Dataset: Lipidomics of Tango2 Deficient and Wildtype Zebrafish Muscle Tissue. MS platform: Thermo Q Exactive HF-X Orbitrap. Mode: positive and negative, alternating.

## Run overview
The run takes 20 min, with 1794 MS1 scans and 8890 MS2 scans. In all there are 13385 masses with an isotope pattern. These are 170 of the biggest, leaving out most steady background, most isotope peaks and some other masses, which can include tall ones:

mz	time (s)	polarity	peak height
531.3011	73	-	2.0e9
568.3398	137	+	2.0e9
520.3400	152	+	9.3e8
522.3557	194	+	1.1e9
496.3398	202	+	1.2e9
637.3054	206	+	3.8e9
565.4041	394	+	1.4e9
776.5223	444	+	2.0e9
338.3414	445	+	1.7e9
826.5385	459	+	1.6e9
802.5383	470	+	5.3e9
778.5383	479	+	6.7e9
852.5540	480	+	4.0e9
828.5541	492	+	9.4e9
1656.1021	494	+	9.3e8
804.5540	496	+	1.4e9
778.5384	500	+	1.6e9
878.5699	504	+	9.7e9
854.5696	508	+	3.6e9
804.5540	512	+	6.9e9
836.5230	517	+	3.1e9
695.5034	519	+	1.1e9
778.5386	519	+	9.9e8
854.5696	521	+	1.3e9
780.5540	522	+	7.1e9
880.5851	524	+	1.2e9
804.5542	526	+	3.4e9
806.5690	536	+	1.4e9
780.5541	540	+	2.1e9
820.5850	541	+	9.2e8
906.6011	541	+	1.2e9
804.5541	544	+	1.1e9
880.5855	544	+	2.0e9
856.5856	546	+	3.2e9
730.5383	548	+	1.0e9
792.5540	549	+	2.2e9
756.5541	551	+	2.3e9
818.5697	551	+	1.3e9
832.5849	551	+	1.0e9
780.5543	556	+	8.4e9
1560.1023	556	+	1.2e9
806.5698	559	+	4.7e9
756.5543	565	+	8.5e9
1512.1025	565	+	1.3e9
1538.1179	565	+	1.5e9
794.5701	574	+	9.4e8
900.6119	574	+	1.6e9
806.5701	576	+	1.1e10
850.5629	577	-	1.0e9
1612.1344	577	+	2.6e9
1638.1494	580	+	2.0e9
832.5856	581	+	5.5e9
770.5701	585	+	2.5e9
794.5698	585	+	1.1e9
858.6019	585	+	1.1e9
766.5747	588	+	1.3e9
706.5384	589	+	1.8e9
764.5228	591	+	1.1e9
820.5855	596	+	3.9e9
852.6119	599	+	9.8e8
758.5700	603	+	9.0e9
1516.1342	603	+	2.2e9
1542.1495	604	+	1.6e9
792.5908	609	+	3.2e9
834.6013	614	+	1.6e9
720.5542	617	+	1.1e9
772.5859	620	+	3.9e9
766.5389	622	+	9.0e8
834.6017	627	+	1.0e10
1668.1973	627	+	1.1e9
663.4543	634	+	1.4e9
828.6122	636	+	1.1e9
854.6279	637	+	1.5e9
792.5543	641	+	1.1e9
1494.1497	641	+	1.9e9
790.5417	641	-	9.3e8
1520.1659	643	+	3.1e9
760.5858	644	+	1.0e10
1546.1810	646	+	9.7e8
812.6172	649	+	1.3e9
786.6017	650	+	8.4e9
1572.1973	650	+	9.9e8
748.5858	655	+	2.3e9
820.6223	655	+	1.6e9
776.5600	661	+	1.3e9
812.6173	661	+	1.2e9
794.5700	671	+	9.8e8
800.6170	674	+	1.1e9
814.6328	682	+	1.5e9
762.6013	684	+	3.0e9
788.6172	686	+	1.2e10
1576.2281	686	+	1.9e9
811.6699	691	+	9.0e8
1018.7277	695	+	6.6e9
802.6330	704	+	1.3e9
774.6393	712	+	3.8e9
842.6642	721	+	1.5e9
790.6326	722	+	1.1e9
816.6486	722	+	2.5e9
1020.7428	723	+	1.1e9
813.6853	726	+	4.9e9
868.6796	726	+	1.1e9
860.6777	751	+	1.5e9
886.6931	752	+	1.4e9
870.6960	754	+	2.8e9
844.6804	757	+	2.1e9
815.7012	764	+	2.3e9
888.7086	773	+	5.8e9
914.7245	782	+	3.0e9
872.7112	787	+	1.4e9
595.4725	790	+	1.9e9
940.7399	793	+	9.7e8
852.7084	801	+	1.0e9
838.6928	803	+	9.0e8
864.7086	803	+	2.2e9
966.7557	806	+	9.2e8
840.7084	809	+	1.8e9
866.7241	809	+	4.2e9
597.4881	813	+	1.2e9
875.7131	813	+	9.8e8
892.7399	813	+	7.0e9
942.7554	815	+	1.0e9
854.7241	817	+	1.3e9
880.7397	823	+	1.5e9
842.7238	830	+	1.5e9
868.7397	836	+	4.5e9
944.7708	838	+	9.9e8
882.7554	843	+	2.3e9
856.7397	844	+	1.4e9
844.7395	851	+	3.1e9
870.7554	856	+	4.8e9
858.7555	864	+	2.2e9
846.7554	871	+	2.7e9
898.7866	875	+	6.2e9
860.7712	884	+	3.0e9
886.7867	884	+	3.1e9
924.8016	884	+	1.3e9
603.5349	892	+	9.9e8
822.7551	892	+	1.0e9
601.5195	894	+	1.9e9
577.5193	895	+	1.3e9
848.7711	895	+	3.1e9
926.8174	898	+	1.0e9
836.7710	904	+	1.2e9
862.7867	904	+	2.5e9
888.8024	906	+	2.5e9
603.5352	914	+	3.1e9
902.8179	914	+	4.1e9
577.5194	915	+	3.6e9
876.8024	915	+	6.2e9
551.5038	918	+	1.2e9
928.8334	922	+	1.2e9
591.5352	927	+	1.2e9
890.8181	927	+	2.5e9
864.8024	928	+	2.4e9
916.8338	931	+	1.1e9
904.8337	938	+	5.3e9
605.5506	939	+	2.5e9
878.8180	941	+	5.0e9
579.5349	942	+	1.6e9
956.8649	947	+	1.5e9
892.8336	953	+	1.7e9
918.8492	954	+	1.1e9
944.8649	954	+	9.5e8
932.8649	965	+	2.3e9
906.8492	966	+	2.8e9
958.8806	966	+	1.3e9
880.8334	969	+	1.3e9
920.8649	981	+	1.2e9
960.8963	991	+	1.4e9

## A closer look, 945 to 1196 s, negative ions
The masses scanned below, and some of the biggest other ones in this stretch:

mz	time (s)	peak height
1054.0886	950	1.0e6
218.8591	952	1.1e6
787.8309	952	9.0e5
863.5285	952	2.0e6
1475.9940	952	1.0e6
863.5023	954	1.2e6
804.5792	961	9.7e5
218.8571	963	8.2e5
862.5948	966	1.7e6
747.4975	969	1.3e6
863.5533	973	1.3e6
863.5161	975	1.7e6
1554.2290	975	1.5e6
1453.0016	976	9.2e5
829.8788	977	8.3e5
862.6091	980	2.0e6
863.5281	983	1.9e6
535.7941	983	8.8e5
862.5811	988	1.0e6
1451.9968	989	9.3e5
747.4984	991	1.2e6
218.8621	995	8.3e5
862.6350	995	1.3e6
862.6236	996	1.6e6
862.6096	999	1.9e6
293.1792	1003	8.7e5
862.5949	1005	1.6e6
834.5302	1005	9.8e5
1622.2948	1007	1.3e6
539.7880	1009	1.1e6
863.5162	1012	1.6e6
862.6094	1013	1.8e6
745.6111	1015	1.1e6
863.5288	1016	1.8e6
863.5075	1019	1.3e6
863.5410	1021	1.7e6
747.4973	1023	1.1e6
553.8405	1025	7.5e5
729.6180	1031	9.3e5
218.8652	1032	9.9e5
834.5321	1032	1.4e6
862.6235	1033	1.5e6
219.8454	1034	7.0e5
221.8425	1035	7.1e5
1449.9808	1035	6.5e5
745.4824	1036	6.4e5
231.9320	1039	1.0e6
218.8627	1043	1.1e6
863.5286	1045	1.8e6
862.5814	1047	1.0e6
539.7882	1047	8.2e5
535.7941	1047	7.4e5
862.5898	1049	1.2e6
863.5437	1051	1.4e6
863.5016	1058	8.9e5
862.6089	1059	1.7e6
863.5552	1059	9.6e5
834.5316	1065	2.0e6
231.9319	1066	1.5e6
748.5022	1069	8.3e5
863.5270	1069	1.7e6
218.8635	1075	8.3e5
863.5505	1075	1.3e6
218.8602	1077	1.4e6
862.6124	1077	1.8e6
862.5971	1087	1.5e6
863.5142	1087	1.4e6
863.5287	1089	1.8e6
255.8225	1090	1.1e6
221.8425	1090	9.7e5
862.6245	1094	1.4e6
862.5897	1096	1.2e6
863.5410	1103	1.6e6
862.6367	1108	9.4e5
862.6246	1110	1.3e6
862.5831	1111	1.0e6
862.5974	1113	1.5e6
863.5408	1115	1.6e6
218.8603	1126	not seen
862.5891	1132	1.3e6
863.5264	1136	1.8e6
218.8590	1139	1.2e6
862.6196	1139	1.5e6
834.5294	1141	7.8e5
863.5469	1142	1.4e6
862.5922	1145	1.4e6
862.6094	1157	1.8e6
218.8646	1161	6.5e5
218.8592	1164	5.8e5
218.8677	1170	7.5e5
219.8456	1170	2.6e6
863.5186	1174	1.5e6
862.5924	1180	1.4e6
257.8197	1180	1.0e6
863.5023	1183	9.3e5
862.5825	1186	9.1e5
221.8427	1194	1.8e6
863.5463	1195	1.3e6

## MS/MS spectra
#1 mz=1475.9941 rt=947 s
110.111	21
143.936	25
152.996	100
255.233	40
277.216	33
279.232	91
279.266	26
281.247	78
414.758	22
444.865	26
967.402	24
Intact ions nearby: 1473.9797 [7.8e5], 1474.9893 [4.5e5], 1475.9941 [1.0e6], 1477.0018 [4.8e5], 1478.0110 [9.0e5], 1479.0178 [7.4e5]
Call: Ion formula probably C83H145O17P2-.

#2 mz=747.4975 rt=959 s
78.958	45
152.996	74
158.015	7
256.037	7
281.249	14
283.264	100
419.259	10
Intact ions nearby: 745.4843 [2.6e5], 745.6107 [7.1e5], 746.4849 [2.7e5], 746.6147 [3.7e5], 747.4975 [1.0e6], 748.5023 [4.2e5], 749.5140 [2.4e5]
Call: C43H72O8P-; most likely C43H73O8P as [M-H]-. No structure assigned.

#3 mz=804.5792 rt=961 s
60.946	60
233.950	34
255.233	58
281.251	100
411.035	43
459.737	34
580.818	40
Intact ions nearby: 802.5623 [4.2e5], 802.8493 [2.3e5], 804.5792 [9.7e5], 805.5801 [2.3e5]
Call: A weak lead: PC 34:1, C42H82NO8P, [M+HCOO]-.

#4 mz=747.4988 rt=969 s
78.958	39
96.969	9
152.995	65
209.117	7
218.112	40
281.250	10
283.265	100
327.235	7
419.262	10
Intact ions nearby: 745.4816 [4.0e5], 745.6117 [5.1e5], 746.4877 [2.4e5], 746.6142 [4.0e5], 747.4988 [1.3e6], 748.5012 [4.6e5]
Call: Level 3: PA 18:0_22:6 | C43H73O8P | [M-H]-.
Peak assignments: m/z 281.250 C18H33O2- | m/z 283.265 C18H35O2- | m/z 327.235 C22H31O2-

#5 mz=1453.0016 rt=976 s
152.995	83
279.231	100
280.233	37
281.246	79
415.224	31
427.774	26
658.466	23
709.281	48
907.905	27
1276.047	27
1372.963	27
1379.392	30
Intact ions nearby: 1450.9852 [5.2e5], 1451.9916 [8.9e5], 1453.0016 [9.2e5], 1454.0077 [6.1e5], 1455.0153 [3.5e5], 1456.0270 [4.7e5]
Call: Ion formula probably C81H145O17P2-. What was isolated is the M+1 isotope of that ion.

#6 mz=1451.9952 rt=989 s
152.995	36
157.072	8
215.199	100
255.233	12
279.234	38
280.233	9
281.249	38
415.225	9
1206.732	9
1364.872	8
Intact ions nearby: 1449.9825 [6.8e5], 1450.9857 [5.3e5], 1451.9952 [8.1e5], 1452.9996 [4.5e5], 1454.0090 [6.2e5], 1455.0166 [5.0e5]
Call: Ion formula probably C81H145O17P2-. A better scan would help confirm this.

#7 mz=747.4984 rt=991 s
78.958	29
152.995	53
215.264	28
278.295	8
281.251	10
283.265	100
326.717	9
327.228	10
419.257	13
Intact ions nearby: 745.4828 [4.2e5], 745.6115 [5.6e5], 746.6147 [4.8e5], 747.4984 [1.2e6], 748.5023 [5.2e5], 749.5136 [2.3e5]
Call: C43H72O8P-; most likely C43H73O8P as [M-H]-. No structure assigned.
Peak assignments: m/z 283.265 C18H35O2- | m/z 419.257 C21H40O6P-

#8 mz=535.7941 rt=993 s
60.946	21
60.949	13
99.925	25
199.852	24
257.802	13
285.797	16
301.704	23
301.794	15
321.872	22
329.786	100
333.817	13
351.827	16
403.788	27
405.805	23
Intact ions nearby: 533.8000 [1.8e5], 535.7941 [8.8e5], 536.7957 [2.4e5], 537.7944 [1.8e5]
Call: Reads as inorganic or metal-containing ion.

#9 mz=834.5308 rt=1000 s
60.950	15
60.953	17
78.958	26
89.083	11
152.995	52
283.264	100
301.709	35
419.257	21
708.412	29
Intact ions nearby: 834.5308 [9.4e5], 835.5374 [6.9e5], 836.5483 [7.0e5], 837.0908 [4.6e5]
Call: Ion formula probably C46H77NO10P-.

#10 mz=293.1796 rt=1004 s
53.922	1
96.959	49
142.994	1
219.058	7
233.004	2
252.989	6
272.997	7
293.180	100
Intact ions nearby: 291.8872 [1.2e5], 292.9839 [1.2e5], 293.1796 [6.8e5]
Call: C14H29O4S-; most likely C14H30O4S as [M-H]-. No structure assigned.

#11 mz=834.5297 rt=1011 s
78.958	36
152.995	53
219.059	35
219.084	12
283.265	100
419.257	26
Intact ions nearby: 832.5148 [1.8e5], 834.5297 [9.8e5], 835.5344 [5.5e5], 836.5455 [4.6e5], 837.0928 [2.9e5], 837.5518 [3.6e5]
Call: C46H77NO10P-; most likely C46H78NO10P as [M-H]-. No structure assigned. Class: Glycerophospholipids.
Peak assignments: m/z 283.265 C18H35O2- | m/z 419.257 C21H40O6P-

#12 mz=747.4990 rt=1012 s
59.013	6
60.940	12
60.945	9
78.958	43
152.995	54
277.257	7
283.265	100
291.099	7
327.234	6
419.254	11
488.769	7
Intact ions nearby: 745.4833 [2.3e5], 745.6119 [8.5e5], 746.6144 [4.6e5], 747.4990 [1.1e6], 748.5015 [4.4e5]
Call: Fragments are those of a phosphatidic acid. Mass fits PA 18:0_22:6, C43H73O8P, as [M-H]-.
Peak assignments: m/z 283.265 C18H35O2- | m/z 327.234 C22H31O2-

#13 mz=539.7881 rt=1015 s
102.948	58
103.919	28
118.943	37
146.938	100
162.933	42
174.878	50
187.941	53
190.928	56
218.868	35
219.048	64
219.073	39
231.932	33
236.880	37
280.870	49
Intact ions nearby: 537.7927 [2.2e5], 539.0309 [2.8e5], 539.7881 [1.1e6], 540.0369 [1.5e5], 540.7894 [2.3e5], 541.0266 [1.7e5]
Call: Reads as inorganic or metal-containing ion.

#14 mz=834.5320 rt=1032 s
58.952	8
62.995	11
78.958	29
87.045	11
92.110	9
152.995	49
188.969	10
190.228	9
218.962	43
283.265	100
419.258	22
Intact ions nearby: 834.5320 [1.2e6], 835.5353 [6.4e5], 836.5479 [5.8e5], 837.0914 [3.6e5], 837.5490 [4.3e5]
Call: C46H77NO10P-; most likely C46H78NO10P as [M-H]-. No structure assigned. Class: Glycerophospholipids. A better scan would help confirm this.
Peak assignments: m/z 87.045 C4H7O2- | m/z 283.265 C18H35O2- | m/z 419.258 C21H40O6P-

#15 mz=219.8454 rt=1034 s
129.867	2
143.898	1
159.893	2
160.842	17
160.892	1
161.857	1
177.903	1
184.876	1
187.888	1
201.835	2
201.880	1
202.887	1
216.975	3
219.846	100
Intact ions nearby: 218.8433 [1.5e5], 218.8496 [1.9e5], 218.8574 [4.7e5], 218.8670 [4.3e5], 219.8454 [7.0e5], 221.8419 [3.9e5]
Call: Reads as inorganic or metal-containing ion.

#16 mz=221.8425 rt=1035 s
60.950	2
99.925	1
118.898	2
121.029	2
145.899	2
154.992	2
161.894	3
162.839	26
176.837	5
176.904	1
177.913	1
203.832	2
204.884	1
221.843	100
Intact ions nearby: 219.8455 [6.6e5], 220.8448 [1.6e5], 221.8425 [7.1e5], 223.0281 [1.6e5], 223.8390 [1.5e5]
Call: Reads as inorganic or metal-containing ion.

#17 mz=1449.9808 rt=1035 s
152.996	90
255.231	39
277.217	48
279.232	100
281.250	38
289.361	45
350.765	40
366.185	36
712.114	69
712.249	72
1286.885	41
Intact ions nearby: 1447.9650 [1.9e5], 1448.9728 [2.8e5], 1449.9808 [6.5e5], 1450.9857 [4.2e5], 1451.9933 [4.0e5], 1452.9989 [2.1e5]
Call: Ion formula probably C81H143O17P2-.

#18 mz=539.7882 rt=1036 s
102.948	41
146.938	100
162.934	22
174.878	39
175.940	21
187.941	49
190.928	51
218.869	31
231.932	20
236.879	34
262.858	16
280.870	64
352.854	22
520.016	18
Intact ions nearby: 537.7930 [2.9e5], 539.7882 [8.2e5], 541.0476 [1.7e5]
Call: Reads as inorganic or metal-containing ion.

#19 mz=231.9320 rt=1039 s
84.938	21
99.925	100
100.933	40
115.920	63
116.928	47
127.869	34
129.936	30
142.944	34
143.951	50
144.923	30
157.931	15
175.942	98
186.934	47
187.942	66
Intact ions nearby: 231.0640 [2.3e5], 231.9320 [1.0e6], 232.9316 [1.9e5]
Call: Reads as inorganic or metal-containing ion.

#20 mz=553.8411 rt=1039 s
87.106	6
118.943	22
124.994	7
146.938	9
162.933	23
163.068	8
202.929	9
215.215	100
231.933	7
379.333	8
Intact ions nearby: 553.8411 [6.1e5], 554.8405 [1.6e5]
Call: Reads as inorganic or metal-containing ion. A better scan would help confirm this.

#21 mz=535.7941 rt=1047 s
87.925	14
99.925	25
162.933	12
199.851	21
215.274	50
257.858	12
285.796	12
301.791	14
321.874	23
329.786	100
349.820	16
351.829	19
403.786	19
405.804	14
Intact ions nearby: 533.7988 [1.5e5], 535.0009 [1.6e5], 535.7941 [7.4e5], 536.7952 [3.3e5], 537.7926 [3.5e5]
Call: Reads as inorganic or metal-containing ion.

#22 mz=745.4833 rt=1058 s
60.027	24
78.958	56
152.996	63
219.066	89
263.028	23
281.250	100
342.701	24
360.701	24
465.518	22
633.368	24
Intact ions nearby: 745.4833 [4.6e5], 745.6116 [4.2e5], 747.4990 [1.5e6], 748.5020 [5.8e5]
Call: Ion formula probably C43H70O8P-.

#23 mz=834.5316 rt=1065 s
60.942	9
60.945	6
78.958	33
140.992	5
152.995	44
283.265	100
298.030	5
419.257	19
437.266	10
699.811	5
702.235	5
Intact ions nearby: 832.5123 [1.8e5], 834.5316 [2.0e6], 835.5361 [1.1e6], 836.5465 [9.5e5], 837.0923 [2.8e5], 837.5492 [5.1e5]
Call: C46H77NO10P-; most likely C46H78NO10P as [M-H]-. No structure assigned. Class: Glycerophospholipids. A better scan would help confirm this.
Peak assignments: m/z 283.265 C18H35O2- | m/z 298.030 C15H9NO4P-

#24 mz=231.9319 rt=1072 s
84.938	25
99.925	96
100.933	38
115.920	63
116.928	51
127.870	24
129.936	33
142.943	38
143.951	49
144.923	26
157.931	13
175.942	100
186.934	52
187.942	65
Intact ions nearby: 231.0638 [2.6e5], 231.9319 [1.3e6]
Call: Reads as inorganic or metal-containing ion.

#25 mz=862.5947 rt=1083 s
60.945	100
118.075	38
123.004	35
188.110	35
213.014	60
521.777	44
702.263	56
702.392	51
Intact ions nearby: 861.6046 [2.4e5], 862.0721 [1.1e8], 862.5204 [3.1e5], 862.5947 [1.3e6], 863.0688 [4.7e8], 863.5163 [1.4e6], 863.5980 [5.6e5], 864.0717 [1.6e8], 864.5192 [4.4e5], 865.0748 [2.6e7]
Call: Ion formula probably C49H85NO9P-. A better scan would help confirm this. The spectrum may be mixed.

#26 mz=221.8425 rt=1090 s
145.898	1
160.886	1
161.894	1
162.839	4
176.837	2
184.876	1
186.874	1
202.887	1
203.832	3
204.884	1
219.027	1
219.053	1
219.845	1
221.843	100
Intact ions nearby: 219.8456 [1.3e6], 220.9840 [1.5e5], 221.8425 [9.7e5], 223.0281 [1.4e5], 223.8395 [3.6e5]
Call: Reads as inorganic or metal-containing ion.

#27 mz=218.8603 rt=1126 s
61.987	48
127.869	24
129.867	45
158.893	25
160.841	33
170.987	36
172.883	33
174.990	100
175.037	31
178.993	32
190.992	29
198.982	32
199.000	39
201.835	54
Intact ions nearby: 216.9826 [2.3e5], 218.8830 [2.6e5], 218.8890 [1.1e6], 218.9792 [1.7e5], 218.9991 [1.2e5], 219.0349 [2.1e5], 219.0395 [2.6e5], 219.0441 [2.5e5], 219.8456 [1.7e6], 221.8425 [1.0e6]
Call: Reads as inorganic or metal-containing ion.

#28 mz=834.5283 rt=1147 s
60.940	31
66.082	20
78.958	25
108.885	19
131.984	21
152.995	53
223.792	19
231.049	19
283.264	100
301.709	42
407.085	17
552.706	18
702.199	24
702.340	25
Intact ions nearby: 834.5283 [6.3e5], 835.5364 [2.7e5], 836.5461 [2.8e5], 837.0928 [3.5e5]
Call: Ion formula probably C46H77NO10P-. Much of the strong signal is not assigned to this ion.

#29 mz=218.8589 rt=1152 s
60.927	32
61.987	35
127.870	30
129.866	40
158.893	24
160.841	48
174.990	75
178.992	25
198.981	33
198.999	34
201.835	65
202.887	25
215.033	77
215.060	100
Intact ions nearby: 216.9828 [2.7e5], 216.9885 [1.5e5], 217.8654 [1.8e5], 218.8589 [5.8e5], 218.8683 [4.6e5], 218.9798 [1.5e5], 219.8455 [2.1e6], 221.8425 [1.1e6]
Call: Reads as inorganic or metal-containing ion. The spectrum may be mixed.

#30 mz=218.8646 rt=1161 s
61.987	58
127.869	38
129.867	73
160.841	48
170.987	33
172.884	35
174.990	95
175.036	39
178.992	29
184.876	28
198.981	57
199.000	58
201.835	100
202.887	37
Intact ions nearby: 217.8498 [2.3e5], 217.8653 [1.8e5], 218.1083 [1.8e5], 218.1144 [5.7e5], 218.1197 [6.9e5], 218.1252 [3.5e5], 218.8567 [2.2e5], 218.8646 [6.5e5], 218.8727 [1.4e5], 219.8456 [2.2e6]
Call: Reads as inorganic or metal-containing ion.

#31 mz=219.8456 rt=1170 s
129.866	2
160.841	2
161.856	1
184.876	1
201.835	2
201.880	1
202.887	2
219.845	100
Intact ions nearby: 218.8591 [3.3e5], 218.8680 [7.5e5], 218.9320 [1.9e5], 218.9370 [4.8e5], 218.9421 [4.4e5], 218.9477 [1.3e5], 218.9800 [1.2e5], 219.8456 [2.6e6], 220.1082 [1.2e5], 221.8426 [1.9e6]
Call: Reads as inorganic or metal-containing ion.

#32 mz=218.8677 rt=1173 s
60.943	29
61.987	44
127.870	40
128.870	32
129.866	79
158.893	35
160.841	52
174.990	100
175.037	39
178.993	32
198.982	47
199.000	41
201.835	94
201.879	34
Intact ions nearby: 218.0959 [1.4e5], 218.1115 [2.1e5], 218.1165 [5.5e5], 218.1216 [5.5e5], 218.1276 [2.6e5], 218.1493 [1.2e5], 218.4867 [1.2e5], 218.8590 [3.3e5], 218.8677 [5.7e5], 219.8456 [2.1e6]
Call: Reads as inorganic or metal-containing ion. The spectrum may be mixed.

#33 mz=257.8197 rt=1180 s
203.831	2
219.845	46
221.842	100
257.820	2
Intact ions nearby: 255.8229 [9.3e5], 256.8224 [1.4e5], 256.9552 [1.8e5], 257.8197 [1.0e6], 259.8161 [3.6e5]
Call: Reads as inorganic or metal-containing ion.

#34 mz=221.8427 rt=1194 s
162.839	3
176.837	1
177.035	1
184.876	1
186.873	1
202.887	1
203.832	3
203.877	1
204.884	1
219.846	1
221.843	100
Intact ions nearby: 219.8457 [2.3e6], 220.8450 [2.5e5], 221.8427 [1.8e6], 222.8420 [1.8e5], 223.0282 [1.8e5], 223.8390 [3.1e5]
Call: Reads as inorganic or metal-containing ion.

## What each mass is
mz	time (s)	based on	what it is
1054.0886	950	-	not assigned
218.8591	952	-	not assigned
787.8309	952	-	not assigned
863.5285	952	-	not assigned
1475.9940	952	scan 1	tentatively C83H145O17P2-
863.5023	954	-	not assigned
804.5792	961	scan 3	tentatively PC 34:1, C42H82NO8P [M+HCOO]-
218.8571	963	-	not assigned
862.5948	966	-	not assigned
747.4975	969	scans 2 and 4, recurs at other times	PA 18:0_22:6, C43H73O8P [M-H]- (perhaps background, or a peak's tail)
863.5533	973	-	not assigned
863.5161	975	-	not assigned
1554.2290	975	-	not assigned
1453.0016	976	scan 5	perhaps an isotope peak of C81H145O17P2-
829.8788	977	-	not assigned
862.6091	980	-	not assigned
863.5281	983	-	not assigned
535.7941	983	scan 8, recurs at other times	probably an inorganic or metal-containing ion (perhaps background, or a peak's tail)
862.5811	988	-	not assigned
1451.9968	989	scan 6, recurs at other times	tentatively C81H145O17P2- (perhaps background, or a peak's tail)
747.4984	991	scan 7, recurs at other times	probably C43H73O8P [M-H]- (perhaps background, or a peak's tail)
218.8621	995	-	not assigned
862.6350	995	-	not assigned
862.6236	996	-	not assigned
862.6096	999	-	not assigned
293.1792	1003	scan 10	probably C14H30O4S [M-H]-
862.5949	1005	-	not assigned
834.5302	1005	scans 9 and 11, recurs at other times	probably C46H78NO10P [M-H]- (perhaps background, or a peak's tail)
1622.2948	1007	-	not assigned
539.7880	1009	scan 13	probably an inorganic or metal-containing ion
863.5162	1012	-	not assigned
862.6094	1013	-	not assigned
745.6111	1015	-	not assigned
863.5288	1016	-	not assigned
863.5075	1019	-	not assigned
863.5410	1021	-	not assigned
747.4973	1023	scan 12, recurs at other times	PA 18:0_22:6, C43H73O8P [M-H]- (perhaps background, or a peak's tail)
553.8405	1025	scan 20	probably an inorganic or metal-containing ion
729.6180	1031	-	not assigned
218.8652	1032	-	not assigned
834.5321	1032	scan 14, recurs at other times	probably C46H78NO10P [M-H]- (perhaps background, or a peak's tail)
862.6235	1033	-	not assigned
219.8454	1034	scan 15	probably an inorganic or metal-containing ion
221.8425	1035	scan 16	probably an inorganic or metal-containing ion
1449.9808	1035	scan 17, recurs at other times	tentatively C81H143O17P2- (perhaps background, or a peak's tail)
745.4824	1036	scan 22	tentatively C43H70O8P-
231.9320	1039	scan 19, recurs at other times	probably an inorganic or metal-containing ion (perhaps background, or a peak's tail)
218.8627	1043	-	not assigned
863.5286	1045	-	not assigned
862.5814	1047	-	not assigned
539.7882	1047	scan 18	probably an inorganic or metal-containing ion
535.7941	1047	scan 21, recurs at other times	probably an inorganic or metal-containing ion (perhaps background, or a peak's tail)
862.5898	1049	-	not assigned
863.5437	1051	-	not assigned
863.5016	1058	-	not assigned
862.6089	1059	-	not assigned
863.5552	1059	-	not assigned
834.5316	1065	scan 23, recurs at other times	probably C46H78NO10P [M-H]- (perhaps background, or a peak's tail)
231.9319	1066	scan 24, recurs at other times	probably an inorganic or metal-containing ion (perhaps background, or a peak's tail)
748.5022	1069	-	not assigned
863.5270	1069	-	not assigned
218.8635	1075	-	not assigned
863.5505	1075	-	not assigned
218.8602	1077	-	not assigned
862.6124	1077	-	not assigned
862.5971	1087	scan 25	tentatively C49H85NO9P- (the spectrum may be mixed)
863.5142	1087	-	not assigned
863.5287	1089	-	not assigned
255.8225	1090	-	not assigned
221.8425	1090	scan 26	probably an inorganic or metal-containing ion
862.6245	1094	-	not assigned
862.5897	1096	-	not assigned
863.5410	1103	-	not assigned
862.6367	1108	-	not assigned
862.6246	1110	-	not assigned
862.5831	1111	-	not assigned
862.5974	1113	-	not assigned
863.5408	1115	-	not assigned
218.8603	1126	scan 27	probably an inorganic or metal-containing ion (not in the survey scan, so doubtful)
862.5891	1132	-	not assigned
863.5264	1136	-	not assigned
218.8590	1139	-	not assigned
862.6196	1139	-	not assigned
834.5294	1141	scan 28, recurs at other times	tentatively C46H77NO10P- (the spectrum may be mixed) (perhaps background, or a peak's tail)
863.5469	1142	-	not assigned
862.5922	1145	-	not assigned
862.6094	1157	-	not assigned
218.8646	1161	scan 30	probably an inorganic or metal-containing ion
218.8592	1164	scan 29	probably an inorganic or metal-containing ion
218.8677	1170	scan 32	probably an inorganic or metal-containing ion
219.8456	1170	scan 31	probably an inorganic or metal-containing ion
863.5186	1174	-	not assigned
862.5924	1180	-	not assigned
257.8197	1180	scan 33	probably an inorganic or metal-containing ion
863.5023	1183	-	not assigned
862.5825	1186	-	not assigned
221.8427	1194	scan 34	probably an inorganic or metal-containing ion
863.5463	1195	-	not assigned